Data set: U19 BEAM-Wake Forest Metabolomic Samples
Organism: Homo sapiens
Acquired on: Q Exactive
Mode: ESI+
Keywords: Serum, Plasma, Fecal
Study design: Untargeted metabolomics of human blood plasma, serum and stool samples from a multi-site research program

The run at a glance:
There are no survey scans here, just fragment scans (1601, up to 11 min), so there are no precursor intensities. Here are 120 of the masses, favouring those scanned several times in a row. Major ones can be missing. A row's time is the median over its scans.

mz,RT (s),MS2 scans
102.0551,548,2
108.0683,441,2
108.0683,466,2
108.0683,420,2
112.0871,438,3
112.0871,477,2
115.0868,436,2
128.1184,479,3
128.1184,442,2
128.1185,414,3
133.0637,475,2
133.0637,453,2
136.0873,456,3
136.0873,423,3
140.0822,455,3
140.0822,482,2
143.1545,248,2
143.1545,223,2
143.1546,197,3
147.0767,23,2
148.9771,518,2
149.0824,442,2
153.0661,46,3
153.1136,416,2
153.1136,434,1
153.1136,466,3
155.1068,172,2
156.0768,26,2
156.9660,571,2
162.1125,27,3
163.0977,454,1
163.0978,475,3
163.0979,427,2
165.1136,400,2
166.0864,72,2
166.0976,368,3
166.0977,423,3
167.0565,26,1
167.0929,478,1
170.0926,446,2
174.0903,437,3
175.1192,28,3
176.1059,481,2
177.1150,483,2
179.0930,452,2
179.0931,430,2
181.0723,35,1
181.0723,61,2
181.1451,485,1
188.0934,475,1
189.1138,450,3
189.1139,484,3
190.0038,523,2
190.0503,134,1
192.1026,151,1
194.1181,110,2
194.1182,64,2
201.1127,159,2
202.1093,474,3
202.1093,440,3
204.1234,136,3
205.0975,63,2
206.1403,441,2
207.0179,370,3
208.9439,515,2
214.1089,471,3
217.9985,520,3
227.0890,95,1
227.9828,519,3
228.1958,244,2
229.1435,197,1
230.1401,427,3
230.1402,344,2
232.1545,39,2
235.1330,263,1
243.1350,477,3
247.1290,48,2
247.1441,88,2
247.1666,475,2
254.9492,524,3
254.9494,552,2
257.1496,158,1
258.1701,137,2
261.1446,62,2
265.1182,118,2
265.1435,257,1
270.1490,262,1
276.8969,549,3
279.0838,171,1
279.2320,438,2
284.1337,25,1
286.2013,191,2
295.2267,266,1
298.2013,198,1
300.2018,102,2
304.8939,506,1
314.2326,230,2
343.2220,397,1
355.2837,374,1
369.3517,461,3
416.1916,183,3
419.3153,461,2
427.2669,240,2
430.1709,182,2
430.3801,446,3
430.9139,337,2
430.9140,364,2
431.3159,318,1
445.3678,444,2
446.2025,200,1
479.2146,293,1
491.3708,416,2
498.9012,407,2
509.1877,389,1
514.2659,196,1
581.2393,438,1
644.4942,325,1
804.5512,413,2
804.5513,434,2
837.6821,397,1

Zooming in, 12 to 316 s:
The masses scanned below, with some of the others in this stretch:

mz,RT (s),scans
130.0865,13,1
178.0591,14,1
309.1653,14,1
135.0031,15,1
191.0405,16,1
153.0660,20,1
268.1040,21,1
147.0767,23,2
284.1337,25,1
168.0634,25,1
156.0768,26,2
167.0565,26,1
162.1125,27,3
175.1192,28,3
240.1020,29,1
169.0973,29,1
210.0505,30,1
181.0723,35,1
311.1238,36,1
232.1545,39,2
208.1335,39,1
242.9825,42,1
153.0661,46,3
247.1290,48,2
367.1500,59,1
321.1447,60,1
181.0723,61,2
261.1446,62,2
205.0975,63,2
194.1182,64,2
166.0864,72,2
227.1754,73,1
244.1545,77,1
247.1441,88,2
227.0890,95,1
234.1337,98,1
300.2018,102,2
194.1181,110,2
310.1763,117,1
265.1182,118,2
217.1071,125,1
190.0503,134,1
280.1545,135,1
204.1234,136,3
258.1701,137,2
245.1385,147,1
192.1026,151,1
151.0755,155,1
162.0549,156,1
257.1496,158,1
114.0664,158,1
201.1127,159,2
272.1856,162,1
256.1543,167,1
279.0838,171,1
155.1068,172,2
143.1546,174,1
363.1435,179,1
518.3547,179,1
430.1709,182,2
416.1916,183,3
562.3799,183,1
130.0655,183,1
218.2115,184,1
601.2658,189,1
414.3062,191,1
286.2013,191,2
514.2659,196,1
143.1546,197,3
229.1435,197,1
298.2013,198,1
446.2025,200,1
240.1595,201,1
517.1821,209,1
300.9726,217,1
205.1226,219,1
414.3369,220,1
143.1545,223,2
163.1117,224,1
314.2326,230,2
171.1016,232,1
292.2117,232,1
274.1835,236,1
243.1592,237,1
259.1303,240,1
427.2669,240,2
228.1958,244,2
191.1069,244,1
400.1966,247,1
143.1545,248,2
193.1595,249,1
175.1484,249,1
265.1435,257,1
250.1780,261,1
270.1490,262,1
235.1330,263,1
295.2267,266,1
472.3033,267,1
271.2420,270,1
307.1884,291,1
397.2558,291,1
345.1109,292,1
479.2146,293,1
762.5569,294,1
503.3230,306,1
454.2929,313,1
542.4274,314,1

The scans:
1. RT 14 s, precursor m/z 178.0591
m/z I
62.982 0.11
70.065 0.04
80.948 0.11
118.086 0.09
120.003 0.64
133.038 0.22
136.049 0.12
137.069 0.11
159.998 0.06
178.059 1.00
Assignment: Tentative composition C6H9N3NaO2+. A better scan would help confirm this.

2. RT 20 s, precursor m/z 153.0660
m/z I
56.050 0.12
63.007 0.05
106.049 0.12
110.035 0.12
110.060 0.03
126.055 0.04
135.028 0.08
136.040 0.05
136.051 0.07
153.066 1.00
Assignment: Fragments: 136.040 C7H6NO2+, 126.055 C6H8NO2+, 110.060 C6H8NO+, 56.050 C3H6N+. Likely formula C7H8N2O2 ([M+H]+, ion C7H9N2O2+).

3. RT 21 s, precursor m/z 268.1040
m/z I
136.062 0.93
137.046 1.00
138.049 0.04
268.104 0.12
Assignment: Fragment formulas: 137.046 C5H5N4O+, 136.062 C5H6N5+. [M+H]+ of C10H13N5O4, probably Adenosine, Nc1ncnc2c1ncn2C1OC(CO)C(O)C1O. (p = 0.80). Likely class: Purine nucleosides.
Ranked candidates for C10H13N5O4 [M+H]+:
0.80 Adenosine, Nc1ncnc2c1ncn2C1OC(CO)C(O)C1O
0.20 none of these

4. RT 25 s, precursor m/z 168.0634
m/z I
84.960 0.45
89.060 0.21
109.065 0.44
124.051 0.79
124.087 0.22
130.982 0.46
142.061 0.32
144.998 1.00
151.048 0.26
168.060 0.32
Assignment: Composition C6H11NNaO3+; not identified further. This ion alone may not settle the call.

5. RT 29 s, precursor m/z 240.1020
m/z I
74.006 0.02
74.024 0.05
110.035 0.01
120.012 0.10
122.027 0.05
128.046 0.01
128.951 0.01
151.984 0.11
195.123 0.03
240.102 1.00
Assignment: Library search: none. No confident formula. Small ions: 74.024 C2H4NO2+.

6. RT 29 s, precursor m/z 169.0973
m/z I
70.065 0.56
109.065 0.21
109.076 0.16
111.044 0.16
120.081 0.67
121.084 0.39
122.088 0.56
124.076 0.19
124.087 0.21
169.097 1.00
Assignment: Assigned product ions: 124.076 C7H10NO+, 111.044 C6H7O2+, 109.076 C6H9N2+, 109.065 C7H9O+, 70.065 C4H8N+. Composition C8H13N2O2+; not identified further.

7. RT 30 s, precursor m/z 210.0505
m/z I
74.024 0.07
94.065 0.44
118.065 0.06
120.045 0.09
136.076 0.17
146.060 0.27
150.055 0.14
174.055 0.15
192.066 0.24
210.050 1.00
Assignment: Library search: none. No confident formula. Small ions: 74.024 C2H4NO2+.

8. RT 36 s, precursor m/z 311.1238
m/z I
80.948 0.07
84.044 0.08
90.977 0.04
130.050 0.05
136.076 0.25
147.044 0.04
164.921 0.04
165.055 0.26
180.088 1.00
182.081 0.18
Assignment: Best structure, with high confidence: Glutamyltyrosine, NC(CCC(=O)NC(Cc1ccc(O)cc1)C(=O)O)C(=O)O (C14H18N2O6, [M+H]+).

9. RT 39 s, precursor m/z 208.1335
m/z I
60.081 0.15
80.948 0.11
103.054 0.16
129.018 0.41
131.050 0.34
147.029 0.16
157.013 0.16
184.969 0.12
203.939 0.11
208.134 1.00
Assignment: Fragments: 131.050 C9H7O+, 103.054 C8H7+, 60.081 C3H10N+. Composition C12H18NO2+; not identified further.

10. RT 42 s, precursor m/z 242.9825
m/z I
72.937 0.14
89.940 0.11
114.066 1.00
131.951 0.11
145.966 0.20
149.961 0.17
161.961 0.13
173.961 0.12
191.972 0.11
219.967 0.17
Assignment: Reads as inorganic or metal-containing ion. (p = 0.80)

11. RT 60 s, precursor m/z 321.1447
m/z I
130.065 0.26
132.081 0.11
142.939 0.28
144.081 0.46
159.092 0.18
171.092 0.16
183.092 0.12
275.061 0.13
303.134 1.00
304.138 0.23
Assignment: Tentative composition C16H21N2O5+. A better scan would help confirm this. (p = 0.83)

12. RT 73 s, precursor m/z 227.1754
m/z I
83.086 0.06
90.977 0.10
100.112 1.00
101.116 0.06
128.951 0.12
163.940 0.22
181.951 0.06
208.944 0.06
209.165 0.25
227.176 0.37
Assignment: Tentative composition C12H23N2O2+. (p = 0.81).
Ranked candidates for C12H22N2O2 [M+H]+:
0.42 1,8-diazacyclotetradecane-2,7-dione, O=C1CCCCC(=O)NCCCCCCN1
0.58 none of these

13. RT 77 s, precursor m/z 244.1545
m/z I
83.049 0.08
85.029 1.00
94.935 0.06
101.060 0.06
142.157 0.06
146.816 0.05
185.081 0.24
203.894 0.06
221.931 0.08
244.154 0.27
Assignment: Composition C12H22NO4+; not identified further. (p = 0.98) Likely class: Fatty Acyls. A better scan would help confirm this.

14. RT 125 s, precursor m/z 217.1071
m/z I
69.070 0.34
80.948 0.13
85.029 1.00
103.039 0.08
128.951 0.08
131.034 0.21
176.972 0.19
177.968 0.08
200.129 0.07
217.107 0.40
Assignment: Likely formula C10H16O5 ([M+H]+, ion C10H17O5+). A better scan would help confirm this. (p = 0.88)

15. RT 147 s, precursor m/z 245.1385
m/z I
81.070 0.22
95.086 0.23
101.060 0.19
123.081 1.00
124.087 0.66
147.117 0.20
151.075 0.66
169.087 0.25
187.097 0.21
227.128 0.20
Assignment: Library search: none. No confident formula. Mass differences fit H2O to 227.128. Small ions: 169.087 C9H13O3+, 124.087 C6H10N3+, 123.081 C8H11O+, 95.086 C7H11+, 81.070 C6H9+.

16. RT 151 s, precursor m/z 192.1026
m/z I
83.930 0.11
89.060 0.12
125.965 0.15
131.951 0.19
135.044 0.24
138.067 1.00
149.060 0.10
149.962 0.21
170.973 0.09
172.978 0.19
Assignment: Tentative composition C11H14NO2+. A better scan would help confirm this.

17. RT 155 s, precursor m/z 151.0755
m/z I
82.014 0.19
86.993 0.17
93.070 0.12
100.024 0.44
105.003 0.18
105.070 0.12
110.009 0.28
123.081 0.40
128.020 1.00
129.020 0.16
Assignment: Composition C9H11O2+; not identified further. May be an in-source fragment. Some main peaks are unassigned, so the spectrum may be mixed.

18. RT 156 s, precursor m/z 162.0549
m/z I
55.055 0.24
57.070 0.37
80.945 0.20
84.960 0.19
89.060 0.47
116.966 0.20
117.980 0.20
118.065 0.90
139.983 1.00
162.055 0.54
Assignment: Likely formula C9H7NO2 ([M+H]+, ion C9H8NO2+). Some main peaks are unassigned, so the spectrum may be mixed.

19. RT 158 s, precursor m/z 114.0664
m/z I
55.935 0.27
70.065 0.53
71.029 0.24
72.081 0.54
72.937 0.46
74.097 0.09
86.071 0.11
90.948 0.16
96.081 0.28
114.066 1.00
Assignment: Likely formula C4H7N3O ([M+H]+, ion C4H8N3O+).

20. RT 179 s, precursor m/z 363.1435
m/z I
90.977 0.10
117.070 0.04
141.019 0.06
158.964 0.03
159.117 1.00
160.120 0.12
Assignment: Tentative composition C19H23O7+. (p = 0.77)

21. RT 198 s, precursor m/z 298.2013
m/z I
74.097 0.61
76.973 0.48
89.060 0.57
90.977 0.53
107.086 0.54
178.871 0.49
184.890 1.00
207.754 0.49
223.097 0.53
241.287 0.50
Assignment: Peaks explained: 107.086 C8H11+, 74.097 C4H12N+. Tentative composition C16H28NO4+. Some main peaks are unassigned, so the spectrum may be mixed.

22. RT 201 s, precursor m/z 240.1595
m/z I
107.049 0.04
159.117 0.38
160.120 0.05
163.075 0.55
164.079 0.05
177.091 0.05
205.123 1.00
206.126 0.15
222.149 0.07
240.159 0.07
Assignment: [M+NH4]+ of C13H18O3, probably 2-Hydroxyibuprofen, CC(C(=O)O)c1ccc(CC(C)(C)O)cc1. (p = 0.82). Likely class: Phenylpropanoic acids.
Ranked candidates for C13H18O3 [M+NH4]+:
0.82 2-Hydroxyibuprofen, CC(C(=O)O)c1ccc(CC(C)(C)O)cc1
0.18 none of these

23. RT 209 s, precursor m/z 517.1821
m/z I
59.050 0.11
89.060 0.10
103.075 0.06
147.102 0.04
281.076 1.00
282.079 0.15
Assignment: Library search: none. No confident formula. Small ions: 103.075 C5H11O2+, 89.060 C4H9O2+, 59.050 C3H7O+.

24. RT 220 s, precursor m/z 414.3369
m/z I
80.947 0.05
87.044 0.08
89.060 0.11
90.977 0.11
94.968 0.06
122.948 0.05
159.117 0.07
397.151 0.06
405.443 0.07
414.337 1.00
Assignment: Peaks explained: 159.117 C12H15+, 87.044 C4H7O2+. Composition C27H44NO2+; not identified further.

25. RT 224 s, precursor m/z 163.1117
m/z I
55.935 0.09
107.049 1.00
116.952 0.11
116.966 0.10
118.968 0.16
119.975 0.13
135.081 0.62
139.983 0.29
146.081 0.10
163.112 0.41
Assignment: Assigned product ions: 135.081 C9H11O+, 107.049 C7H7O+. Likely formula C11H14O ([M+H]+, ion C11H15O+). (p = 0.85)

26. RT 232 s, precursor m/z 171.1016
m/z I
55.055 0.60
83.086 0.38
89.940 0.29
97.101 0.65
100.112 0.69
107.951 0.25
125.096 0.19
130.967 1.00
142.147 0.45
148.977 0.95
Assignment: Peaks explained: 97.101 C7H13+, 83.086 C6H11+, 55.055 C4H7+. Likely formula C9H14O3 ([M+H]+, ion C9H15O3+). Some main peaks are unassigned, so the spectrum may be mixed.

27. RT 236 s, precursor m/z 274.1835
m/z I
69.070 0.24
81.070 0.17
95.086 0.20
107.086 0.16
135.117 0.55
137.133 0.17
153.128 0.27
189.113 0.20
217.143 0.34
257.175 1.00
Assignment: Composition C14H28NO2S+; not identified further. A better scan would help confirm this. (p = 0.91)

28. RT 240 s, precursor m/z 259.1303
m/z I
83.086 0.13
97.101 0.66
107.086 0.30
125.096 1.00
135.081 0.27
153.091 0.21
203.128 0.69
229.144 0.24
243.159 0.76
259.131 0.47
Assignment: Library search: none. No confident formula. Small ions: 153.091 C9H13O2+, 135.081 C9H11O+, 125.096 C8H13O+, 107.086 C8H11+, 97.101 C7H13+.

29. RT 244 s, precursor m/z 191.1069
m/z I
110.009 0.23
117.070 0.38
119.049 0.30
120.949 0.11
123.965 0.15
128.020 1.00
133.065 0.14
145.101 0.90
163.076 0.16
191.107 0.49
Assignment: Composition C12H15O2+; not identified further. (p = 1.00)

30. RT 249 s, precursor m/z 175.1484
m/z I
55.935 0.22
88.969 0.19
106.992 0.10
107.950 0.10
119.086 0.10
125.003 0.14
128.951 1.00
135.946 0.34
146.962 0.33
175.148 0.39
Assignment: Composition C13H19+; not identified further. A better scan would help confirm this. Some main peaks are unassigned, so the spectrum may be mixed.

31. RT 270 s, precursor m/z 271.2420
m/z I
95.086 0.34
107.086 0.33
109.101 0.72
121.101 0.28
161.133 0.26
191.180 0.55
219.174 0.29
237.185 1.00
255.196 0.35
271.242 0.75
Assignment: Composition C20H31+; not identified further. (p = 0.99)

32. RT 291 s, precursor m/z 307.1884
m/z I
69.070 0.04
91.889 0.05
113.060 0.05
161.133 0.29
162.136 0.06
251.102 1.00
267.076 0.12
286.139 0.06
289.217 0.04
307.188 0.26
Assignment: Composition C16H28NaO4+; not identified further. This ion alone may not settle the call. Some main peaks are unassigned, so the spectrum may be mixed.

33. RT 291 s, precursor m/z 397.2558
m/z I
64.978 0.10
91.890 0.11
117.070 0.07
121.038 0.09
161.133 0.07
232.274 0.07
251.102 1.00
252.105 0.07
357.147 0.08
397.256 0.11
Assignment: Composition C20H38NaO6+; not identified further. This ion alone may not settle the call. Some main peaks are unassigned, so the spectrum may be mixed.

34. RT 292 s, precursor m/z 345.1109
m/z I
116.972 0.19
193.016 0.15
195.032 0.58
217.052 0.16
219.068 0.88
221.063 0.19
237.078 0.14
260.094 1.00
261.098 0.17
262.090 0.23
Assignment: Reads as iron adduct ion (FeC13H25N2O5+). A better scan would help confirm this. (p = 0.80)

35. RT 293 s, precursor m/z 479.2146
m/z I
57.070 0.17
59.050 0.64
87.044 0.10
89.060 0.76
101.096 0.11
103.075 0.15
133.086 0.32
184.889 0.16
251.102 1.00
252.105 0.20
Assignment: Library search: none. No confident formula. Small ions: 133.086 C6H13O3+, 103.075 C5H11O2+, 89.060 C4H9O2+, 59.050 C3H7O+, 57.070 C4H9+. Possible markers: 133.086 (polyethylene glycol unit), 89.060 (polyethylene glycol unit).

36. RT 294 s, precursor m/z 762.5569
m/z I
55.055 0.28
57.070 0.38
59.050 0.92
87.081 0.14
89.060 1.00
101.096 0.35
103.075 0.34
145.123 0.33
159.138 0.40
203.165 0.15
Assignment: Tentative composition C37H80NO14+. (p = 0.84) Likely class: Organooxygen compounds.

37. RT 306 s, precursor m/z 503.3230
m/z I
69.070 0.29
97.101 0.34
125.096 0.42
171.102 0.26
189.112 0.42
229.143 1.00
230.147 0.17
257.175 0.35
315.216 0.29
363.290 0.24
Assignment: Likely formula C26H46O9 ([M+H]+, ion C26H47O9+). (p = 0.79)

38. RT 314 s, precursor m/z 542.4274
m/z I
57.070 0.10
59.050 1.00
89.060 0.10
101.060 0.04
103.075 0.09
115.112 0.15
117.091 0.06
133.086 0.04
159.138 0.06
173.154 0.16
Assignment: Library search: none. No confident formula. Small ions: 173.154 C10H21O2+, 115.112 C7H15O+, 89.060 C4H9O2+, 59.050 C3H7O+, 57.070 C4H9+.

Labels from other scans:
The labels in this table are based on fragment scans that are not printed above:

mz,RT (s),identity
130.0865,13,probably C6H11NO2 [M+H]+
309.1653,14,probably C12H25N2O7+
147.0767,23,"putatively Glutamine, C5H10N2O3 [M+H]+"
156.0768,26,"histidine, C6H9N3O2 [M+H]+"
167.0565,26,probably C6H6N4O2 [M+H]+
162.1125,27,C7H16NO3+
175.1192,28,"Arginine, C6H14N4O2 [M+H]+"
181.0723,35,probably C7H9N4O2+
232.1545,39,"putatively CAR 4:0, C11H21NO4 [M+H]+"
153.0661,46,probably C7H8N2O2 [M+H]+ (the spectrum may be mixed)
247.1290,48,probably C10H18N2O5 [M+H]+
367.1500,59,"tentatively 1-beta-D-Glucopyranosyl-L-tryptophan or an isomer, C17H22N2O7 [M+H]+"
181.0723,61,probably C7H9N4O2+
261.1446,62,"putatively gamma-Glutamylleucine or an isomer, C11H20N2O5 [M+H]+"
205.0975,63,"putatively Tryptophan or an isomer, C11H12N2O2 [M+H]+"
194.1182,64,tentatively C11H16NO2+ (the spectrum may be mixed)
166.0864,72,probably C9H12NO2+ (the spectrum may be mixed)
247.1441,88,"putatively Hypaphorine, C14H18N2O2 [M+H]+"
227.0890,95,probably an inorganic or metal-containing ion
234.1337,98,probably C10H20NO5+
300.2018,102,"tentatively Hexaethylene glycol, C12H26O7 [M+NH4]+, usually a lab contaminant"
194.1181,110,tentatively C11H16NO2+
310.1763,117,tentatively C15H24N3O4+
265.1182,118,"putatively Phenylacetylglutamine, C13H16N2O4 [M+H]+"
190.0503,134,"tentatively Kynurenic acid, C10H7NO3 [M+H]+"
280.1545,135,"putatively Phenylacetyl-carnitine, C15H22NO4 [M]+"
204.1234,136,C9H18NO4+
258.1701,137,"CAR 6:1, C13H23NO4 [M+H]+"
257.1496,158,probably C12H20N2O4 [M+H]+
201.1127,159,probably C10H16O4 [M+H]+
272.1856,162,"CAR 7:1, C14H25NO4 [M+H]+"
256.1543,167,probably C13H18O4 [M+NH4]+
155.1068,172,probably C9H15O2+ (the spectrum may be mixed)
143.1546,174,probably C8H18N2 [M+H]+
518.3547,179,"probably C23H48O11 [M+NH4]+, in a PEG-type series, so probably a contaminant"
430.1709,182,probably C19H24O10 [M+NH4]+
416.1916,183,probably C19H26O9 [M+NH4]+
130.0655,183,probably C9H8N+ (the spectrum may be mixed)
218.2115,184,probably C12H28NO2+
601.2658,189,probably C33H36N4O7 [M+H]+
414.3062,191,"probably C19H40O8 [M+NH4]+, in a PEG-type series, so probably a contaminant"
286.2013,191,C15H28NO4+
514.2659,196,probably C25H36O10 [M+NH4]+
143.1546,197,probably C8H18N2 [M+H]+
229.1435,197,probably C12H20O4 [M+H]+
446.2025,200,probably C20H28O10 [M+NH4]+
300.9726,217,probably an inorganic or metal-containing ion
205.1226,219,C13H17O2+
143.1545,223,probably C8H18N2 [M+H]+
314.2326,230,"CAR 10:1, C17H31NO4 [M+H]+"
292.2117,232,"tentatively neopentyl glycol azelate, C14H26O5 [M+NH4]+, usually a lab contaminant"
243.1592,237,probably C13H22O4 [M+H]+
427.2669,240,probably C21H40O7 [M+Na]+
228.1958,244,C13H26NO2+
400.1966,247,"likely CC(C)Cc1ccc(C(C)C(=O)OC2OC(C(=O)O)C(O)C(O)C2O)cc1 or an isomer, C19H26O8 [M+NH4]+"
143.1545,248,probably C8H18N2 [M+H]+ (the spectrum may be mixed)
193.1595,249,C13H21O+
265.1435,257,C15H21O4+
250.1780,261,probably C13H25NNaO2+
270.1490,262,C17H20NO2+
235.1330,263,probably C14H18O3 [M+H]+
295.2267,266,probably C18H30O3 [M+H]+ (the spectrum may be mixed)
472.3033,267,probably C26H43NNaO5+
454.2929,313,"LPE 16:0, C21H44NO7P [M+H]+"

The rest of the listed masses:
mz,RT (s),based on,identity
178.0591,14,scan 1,tentatively C6H9N3NaO2+
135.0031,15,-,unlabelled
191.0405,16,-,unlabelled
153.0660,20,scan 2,probably C7H8N2O2 [M+H]+
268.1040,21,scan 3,"likely Adenosine, C10H13N5O4 [M+H]+"
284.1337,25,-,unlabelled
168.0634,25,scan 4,probably C6H11NNaO3+
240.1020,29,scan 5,unlabelled
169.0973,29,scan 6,probably C8H13N2O2+
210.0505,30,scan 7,unlabelled
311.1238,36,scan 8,"likely Glutamyltyrosine, C14H18N2O6 [M+H]+"
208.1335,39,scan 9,probably C12H18NO2+
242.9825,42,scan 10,probably an inorganic or metal-containing ion
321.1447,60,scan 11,tentatively C16H21N2O5+
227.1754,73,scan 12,tentatively C12H23N2O2+
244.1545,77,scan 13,probably C12H22NO4+
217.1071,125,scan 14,probably C10H16O5 [M+H]+
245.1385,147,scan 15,unlabelled
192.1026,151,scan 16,tentatively C11H14NO2+
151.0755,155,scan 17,probably C9H11O2+ (the spectrum may be mixed)
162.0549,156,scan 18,probably C9H7NO2 [M+H]+ (the spectrum may be mixed)
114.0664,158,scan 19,probably C4H7N3O [M+H]+
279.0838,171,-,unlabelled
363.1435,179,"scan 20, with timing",probably [M+H-2H2O]+ of the molecule that gives 416.1916 (C19H26O9)
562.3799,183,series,"likely a PEG-type polymer or detergent, in a series 44.026 Da apart in neutral mass"
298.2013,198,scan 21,tentatively C16H28NO4+ (the spectrum may be mixed)
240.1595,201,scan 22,"likely 2-Hydroxyibuprofen, C13H18O3 [M+NH4]+"
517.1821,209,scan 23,unlabelled
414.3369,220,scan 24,probably C27H44NO2+
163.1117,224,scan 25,probably C11H14O [M+H]+
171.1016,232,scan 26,probably C9H14O3 [M+H]+ (the spectrum may be mixed)
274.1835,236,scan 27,probably C14H28NO2S+
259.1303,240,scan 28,unlabelled
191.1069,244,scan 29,C12H15O2+
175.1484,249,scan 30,probably C13H19+ (the spectrum may be mixed)
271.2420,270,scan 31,C20H31+
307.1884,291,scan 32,probably C16H28NaO4+ (the spectrum may be mixed)
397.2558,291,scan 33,probably C20H38NaO6+ (the spectrum may be mixed)
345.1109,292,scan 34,probably an iron adduct ion
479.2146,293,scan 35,unlabelled
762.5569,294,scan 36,"tentatively C37H80NO14+, in a PEG-type series, so probably a contaminant"
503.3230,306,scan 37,probably C26H46O9 [M+H]+
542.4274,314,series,"likely a PEG-type polymer or detergent, in a series 44.026 Da apart in neutral mass"

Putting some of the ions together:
- At 183 s, 2 masses probably come from one molecule, C19H26O9: 416.1916 [M+NH4]+ and 363.1435 [M+H-2H2O]+.